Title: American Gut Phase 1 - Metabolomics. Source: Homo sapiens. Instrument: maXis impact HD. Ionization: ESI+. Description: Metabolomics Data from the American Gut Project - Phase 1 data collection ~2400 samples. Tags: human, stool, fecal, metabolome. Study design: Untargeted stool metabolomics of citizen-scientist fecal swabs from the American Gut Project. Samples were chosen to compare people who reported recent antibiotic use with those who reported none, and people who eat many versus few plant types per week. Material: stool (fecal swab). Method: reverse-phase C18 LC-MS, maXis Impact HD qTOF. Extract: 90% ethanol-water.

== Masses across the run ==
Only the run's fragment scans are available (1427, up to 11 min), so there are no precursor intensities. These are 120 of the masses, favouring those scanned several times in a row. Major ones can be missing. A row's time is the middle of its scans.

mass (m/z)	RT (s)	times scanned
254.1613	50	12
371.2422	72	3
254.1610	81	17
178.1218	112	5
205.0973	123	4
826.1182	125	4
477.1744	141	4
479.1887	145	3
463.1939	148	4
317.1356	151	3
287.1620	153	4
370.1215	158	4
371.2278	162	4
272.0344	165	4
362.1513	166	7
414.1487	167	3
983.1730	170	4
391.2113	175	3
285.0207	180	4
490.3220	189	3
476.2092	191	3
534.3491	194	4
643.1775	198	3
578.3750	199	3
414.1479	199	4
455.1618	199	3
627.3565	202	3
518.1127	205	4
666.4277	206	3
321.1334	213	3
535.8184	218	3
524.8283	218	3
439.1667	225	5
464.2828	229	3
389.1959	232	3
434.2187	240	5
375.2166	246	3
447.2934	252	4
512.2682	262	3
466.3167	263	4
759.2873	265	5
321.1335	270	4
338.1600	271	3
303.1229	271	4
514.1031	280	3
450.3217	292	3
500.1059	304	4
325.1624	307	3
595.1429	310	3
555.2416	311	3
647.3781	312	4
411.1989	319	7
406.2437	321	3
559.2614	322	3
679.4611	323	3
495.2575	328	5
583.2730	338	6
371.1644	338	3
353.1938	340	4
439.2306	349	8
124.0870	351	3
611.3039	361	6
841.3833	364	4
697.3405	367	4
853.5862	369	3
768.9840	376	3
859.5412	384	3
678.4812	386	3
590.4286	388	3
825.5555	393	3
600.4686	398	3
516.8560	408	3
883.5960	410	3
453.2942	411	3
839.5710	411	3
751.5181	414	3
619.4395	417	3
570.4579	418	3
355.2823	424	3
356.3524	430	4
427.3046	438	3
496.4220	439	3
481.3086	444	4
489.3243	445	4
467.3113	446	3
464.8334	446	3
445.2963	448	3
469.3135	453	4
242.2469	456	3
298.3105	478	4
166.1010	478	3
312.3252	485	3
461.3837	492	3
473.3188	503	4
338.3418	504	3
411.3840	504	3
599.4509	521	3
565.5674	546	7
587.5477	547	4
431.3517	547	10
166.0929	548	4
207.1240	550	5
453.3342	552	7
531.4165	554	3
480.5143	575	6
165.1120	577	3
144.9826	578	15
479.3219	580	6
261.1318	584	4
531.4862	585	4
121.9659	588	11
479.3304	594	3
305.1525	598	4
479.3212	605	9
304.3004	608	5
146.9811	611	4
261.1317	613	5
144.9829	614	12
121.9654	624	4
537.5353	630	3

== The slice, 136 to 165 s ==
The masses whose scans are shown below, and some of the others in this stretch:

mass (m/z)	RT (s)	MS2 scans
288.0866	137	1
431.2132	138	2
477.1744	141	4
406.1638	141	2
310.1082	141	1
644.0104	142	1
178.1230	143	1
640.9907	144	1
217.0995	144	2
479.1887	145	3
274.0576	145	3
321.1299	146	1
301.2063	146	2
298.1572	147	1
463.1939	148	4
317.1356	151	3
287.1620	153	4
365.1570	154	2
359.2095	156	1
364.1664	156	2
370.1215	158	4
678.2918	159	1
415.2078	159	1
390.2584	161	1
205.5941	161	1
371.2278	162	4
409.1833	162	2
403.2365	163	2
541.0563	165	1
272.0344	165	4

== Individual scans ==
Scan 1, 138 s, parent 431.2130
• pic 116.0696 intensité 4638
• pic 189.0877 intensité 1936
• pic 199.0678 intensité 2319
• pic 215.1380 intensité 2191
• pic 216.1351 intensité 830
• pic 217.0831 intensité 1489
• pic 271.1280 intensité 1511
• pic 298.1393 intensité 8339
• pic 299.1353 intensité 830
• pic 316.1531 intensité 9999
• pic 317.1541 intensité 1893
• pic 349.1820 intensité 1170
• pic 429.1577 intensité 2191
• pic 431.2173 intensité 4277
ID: Likely formula C18H30N4O8 ([M+H]+, ion C18H31N4O8+). Likely class: Carboxylic acids and derivatives.
Assigned peaks:
431.2173 C18H31N4O8+ precursor
299.1353 C12H19N4O5+ (loss of C6H12O3)
298.1393 C13H20N3O5+ (loss of C5H11NO3)
271.1280 C12H19N2O5+ (loss of C6H12N2O3)
217.0831 C8H13N2O5+
216.1351 C9H18N3O3+
189.0877 C7H13N2O4+

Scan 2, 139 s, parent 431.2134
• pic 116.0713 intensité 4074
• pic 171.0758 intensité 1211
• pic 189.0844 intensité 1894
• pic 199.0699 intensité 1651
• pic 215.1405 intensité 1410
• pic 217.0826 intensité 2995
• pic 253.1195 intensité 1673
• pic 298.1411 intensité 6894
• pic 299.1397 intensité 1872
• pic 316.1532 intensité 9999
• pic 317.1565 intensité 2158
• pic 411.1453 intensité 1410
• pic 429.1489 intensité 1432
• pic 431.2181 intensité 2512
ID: Likely formula C18H30N4O8 ([M+H]+, ion C18H31N4O8+). Likely class: Carboxylic acids and derivatives.
Assigned peaks:
431.2181 C18H31N4O8+ precursor
299.1397 C17H19N2O3+
298.1411 C13H20N3O5+ (loss of C5H11NO3)
253.1195 C12H17N2O4+ (loss of C6H14N2O4)
217.0826 C8H13N2O5+
215.1405 C10H19N2O3+
171.0758 C7H11N2O3+
116.0713 C5H10NO2+

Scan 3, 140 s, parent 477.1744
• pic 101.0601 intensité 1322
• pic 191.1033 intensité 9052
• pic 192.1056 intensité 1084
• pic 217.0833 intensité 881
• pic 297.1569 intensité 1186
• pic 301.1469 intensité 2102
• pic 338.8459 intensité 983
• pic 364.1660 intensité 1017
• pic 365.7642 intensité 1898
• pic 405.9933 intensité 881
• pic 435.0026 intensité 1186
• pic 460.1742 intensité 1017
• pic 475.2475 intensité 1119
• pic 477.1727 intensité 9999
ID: Tentative composition C20H25N6O8+. This scan alone may not settle the call.
Assigned peaks:
477.1727 C20H25N6O8+ precursor
364.1660 C19H20N6O2+•
297.1569 C13H21N4O4+ (loss of C7H4N2O4)
101.0601 C5H9O2+

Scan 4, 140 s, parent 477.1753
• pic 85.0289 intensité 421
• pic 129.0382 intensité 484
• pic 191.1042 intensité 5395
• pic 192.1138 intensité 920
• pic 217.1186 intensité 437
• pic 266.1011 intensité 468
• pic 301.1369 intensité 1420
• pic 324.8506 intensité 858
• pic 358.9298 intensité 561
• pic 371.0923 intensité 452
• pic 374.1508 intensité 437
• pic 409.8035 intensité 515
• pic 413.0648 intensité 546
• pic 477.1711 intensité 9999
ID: Tentative composition C20H25N6O8+. This scan alone may not settle the call.
Assigned peaks:
477.1711 C20H25N6O8+ precursor
217.1186 C9H17N2O4+
192.1138 C10H14N3O+
191.1042 C8H11N6+
85.0289 C4H5O2+

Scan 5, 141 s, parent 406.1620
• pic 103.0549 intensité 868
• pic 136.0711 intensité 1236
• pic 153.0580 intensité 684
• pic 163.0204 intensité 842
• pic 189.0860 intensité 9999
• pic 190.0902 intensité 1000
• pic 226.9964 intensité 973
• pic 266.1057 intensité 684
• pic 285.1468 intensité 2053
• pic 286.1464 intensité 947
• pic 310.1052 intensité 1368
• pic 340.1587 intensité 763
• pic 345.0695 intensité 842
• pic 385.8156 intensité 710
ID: Tentative composition C22H25NNaO5+. Much of the strong signal is not assigned to this ion.

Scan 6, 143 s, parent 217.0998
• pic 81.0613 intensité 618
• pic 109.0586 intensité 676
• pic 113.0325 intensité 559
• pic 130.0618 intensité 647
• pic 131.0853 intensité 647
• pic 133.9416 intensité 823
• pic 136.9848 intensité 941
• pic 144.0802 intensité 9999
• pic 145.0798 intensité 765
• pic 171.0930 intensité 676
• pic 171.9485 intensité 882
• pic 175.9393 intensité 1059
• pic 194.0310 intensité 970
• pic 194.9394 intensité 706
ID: No annotation.

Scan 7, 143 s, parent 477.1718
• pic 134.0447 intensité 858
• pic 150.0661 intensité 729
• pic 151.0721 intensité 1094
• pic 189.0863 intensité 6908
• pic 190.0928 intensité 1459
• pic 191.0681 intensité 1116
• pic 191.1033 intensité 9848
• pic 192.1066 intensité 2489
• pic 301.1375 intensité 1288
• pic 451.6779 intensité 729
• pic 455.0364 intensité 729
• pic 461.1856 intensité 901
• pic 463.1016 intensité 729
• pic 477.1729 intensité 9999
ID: Likely formula C20H24N6O8 ([M+H]+, ion C20H25N6O8+).
Assigned peaks:
477.1729 C20H25N6O8+ precursor
191.0681 C7H7N6O+
190.0928 C5H12N5O3+
150.0661 C7H8N3O+
134.0447 C4H8NO4+
Chance of each structure for C20H24N6O8 [M+H]+:
0.15 Nc1nc(NC2CC2)c2ncn(C3C=CC(O)(COC4OC(C(=O)O)C(O)C(=O)C4O)C3)c2n1 (in silico)
0.85 none of these

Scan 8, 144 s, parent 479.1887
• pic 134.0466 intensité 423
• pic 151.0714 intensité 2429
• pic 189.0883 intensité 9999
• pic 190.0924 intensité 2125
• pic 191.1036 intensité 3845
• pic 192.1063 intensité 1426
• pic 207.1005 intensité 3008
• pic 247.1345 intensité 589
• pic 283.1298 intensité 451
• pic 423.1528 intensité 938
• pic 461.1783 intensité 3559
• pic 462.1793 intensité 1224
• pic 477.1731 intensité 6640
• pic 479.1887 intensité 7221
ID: Tentative composition C20H27N6O8+.
Assigned peaks:
479.1887 C20H27N6O8+ precursor
461.1783 C20H25N6O7+ (loss of H2O)
423.1528 C18H23N4O8+ (loss of C2H4N2)
247.1345 C15H19O3+
207.1005 C10H13N3O2+•
151.0714 C4H11N2O4+
134.0466 C5H4N5+
Chance of each structure for C20H26N6O8 [M+H]+:
0.11 Nc1nc(NC2CC2)c2c(n1)n(C1C=CC(COC3OC(C(=O)O)C(O)C(O)C3O)C1)c[n+]2[O-] (in silico)
0.89 none of these

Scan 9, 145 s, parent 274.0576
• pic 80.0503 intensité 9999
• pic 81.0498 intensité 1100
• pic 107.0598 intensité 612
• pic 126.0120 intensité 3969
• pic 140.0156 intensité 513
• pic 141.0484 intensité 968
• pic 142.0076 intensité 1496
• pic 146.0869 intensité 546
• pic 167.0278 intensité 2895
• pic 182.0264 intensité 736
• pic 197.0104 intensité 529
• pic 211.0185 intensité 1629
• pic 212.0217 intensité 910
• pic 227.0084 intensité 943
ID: By mass alone: 107.0598 C6H7N2+, 80.0503 C5H6N+.

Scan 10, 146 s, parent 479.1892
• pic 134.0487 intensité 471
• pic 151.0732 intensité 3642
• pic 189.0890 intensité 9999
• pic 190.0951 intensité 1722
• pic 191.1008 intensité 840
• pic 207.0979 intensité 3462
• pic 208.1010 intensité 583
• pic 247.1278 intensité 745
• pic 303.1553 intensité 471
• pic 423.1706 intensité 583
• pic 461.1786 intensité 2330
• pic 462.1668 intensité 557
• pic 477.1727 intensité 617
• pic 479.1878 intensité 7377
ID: Tentative composition C20H27N6O8+.
Assigned peaks:
479.1878 C20H27N6O8+ precursor
461.1786 C20H25N6O7+ (loss of H2O)
207.0979 C7H15N2O5+
189.0890 C8H9N6+

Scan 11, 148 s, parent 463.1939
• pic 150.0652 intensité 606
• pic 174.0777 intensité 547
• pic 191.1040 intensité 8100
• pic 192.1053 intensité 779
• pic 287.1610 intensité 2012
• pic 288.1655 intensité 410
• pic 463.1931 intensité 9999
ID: Tentatively abacavir 5'-glucuronide, Nc1nc(NC2CC2)c2ncn(C3C=CC(COC4OC(C(=O)O)C(O)C(O)C4O)C3)c2n1 or a related isomer (C20H26N6O7, [M+H]+). Likely class: Purine nucleosides.
Assigned peaks:
463.1931 C20H27N6O7+ precursor
174.0777 C8H8N5+

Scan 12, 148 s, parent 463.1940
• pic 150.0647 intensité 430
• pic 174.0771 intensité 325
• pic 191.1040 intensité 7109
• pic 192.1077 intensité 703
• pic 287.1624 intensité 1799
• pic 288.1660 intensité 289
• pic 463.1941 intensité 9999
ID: Tentatively abacavir 5'-glucuronide, Nc1nc(NC2CC2)c2ncn(C3C=CC(COC4OC(C(=O)O)C(O)C(O)C4O)C3)c2n1 or a related isomer (C20H26N6O7, [M+H]+). Likely class: Purine nucleosides.
Assigned peaks:
463.1941 C20H27N6O7+ precursor
287.1624 C14H19N6O+ (loss of C6H8O6)

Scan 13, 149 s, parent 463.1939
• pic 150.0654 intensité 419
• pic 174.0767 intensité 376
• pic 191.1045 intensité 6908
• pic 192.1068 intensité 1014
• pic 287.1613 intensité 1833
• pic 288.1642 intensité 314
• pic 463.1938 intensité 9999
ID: Tentatively abacavir 5'-glucuronide, Nc1nc(NC2CC2)c2ncn(C3C=CC(COC4OC(C(=O)O)C(O)C(O)C4O)C3)c2n1 or a related isomer (C20H26N6O7, [M+H]+).
Assigned peaks:
463.1938 C20H27N6O7+ precursor
287.1613 C14H19N6O+ (loss of C6H8O6)
191.1045 C8H11N6+

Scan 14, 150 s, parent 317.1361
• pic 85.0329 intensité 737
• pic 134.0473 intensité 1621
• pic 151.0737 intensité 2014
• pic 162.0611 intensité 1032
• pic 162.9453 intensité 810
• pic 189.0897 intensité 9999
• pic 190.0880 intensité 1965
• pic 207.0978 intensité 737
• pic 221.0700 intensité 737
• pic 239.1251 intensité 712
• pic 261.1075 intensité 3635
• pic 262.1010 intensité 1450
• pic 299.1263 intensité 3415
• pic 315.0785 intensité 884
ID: Tentative composition C16H22NaO5+.
Assigned peaks:
299.1263 C16H20NaO4+ (loss of H2O)
189.0897 C10H14NaO2+ (loss of C6H8O3)
151.0737 C7H12NaO2+ (loss of C9H10O3)

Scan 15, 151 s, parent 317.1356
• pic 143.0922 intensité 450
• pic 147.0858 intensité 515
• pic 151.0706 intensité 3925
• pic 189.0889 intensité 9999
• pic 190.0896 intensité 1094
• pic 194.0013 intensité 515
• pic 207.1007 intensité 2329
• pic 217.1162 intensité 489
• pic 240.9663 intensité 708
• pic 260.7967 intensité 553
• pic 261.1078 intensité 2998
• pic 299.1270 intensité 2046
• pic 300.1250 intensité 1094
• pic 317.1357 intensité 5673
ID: Unassigned.

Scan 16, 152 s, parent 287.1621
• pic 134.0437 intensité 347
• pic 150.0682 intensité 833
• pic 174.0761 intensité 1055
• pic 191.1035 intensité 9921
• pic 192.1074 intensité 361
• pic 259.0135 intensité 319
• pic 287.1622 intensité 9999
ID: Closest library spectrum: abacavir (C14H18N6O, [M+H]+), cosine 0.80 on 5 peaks; too weak to name it.

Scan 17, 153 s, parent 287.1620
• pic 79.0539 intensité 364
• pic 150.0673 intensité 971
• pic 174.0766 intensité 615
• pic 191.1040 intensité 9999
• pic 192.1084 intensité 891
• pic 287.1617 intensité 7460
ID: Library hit: abacavir; C14H18N6O; [M+H]+; n1(C2C=CC(CO)C2)cnc2c(NC3CC3)nc(N)nc21.
Assigned peaks:
287.1617 C14H19N6O+ precursor
191.1040 C8H11N6+ from *n1cnc2c(NC3CC3)nc(N)nc21
150.0673 C7H8N3O+ (loss of C7H11N3)

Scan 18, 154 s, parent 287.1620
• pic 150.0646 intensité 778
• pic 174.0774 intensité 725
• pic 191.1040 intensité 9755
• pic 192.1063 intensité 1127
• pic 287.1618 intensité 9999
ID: Putatively abacavir (C14H18N6O, [M+H]+): Nc1nc(NC2CC2)c2ncn(C3C=CC(CO)C3)c2n1. Belongs to Nucleoside and nucleotide analogues.
Assigned peaks:
287.1618 C14H19N6O+ precursor
191.1040 C8H11N6+ from *n1cnc2c(NC3CC3)nc(N)nc21
174.0774 C8H8N5+ (loss of C6H11NO)

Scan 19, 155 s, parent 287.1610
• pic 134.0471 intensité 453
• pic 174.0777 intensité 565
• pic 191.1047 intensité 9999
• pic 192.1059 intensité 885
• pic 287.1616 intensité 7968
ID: Neutral formula C14H18N6O ([M+H]+); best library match abacavir, SMILES C1C(CO)C=CC1n1cnc2c(NC3CC3)nc(N)nc21.
Assigned peaks:
287.1616 C14H19N6O+ precursor
191.1047 C8H11N6+ from *n1cnc2c(NC3CC3)nc(N)nc21
174.0777 C8H8N5+ (loss of C6H11NO)
134.0471 C5H4N5+ (loss of C9H15NO)

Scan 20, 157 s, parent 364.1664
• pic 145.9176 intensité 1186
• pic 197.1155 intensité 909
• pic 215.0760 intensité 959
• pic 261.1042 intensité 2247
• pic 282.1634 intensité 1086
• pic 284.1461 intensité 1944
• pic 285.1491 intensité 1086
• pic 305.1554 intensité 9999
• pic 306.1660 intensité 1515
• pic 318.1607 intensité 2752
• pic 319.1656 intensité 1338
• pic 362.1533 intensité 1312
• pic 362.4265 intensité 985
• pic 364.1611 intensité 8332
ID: Tentative composition C21H22N3O3+.

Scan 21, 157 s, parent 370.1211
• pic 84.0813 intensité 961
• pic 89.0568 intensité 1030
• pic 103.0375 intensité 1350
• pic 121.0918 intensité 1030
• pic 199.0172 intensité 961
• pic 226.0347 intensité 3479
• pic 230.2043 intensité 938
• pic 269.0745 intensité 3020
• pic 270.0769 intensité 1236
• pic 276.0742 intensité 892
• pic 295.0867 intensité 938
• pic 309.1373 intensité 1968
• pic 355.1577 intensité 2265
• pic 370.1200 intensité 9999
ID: By mass alone: 84.0813 C5H10N+.

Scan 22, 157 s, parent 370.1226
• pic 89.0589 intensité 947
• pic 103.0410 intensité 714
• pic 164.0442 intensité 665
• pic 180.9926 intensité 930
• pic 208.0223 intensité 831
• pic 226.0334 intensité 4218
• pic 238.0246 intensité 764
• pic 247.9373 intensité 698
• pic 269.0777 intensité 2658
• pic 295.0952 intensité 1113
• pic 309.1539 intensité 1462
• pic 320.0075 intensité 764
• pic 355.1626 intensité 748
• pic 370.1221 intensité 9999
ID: Ion formula C19H20N3O3S+; adduct and structure open. This scan alone may not settle the call.

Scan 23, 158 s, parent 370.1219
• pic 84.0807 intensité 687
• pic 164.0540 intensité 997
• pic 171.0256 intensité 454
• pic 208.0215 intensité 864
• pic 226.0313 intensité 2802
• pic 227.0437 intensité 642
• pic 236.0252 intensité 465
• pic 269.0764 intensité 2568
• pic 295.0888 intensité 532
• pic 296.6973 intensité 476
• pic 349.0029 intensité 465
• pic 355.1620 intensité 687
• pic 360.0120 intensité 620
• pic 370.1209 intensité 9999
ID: Ion formula C19H20N3O3S+; adduct and structure open. This scan alone may not settle the call.

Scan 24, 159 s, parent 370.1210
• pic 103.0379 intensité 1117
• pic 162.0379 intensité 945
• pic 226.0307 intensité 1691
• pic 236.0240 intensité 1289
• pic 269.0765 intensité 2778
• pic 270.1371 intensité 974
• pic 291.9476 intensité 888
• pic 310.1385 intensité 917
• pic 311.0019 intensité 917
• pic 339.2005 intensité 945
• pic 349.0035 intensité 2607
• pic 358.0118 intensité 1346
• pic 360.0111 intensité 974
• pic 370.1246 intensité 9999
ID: Tentative composition C19H20N3O3S+. This scan alone may not settle the call.

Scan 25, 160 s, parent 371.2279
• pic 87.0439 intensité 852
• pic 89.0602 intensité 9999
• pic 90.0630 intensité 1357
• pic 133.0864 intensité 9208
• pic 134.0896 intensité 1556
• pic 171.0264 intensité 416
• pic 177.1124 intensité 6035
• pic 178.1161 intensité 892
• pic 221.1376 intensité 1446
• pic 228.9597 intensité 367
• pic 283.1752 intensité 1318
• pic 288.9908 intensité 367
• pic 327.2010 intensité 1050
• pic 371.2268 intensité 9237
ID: Ion formula C16H35O9+; adduct and structure open. Likely class: Organooxygen compounds.
Assigned peaks:
371.2268 C16H35O9+ precursor
327.2010 C14H31O8+ (loss of C2H4O)
283.1752 C12H27O7+ (loss of C4H8O2)
221.1376 C10H21O5+ (loss of C6H14O4)
177.1124 C8H17O4+ (loss of C8H18O5)
133.0864 C6H13O3+
89.0602 C4H9O2+
87.0439 C4H7O2+

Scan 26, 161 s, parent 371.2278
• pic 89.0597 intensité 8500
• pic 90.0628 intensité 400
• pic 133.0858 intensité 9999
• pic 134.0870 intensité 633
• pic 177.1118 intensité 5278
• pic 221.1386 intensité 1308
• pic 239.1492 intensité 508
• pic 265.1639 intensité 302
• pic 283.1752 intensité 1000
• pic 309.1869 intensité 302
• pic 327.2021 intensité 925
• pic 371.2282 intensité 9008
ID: Ion formula C16H35O9+; adduct and structure open.
Assigned peaks:
371.2282 C16H35O9+ precursor
327.2021 C14H31O8+ (loss of C2H4O)
283.1752 C12H27O7+ (loss of C4H8O2)
239.1492 C10H23O6+ (loss of C6H12O3)
221.1386 C10H21O5+ (loss of C6H14O4)
177.1118 C8H17O4+ (loss of C8H18O5)
133.0858 C6H13O3+
89.0597 C4H9O2+

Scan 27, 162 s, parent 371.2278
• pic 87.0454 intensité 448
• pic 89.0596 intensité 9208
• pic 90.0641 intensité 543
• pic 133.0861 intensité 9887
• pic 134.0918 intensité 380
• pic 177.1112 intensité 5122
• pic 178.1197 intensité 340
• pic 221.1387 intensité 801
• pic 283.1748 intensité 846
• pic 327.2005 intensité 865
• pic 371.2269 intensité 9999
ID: Likely Octaethylene glycol, OCCOCCOCCOCCOCCOCCOCCOCCO (C16H34O9, [M+H]+). Likely class: Organooxygen compounds.
Assigned peaks:
371.2269 C16H35O9+ precursor
327.2005 C14H31O8+ (loss of C2H4O)
283.1748 C12H27O7+ from *OCCOCCOCCOCCOCCOCCO
221.1387 C10H21O5+ from *CCOCCOCCOCCOCCO
133.0861 C6H13O3+ from *CCOCCOCCO
89.0596 C4H9O2+ from *CCOCCO
Chance of each structure for C16H34O9 [M+H]+:
0.89 Octaethylene glycol, OCCOCCOCCOCCOCCOCCOCCOCCO
0.11 none of these

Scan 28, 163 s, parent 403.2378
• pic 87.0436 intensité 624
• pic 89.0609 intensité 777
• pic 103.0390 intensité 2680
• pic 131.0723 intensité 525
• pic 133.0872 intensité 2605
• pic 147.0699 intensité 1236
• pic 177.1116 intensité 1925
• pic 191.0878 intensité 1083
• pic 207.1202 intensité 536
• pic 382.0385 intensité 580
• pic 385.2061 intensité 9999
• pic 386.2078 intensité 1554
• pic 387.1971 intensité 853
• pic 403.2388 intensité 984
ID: Likely magnesium adduct ion: MgC14H36N4O6Na+.

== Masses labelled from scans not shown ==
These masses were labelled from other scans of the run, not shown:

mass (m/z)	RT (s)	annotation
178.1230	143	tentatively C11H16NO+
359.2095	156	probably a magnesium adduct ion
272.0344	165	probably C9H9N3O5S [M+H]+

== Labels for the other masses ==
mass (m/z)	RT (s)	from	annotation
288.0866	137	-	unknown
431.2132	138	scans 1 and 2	probably C18H30N4O8 [M+H]+
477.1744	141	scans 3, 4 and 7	probably C20H24N6O8 [M+H]+
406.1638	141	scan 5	tentatively C22H25NNaO5+ (the spectrum may be mixed)
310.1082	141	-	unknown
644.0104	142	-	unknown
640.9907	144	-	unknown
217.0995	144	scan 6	unknown
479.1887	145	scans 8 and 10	tentatively C20H27N6O8+
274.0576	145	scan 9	unknown
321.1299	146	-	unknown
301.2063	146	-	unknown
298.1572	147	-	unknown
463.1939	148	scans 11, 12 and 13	tentatively abacavir 5'-glucuronide or an isomer, C20H26N6O7 [M+H]+
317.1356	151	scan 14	tentatively C16H22NaO5+
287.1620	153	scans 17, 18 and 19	putatively abacavir, C14H18N6O [M+H]+
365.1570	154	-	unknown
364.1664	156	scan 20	tentatively C21H22N3O3+
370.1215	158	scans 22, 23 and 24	probably C19H20N3O3S+
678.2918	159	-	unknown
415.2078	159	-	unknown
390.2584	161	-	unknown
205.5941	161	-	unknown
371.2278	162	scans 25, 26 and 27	likely Octaethylene glycol, C16H34O9 [M+H]+, usually a lab contaminant
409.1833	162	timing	probably [M+K]+ of the molecule that gives 371.2278 (likely Octaethylene glycol), usually a lab contaminant
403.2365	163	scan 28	probably a magnesium adduct ion
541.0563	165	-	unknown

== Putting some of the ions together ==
- At 162 s, 2 masses probably come from one molecule, likely Octaethylene glycol (C16H34O9), usually a lab contaminant: 371.2278 [M+H]+ and 409.1833 [M+K]+.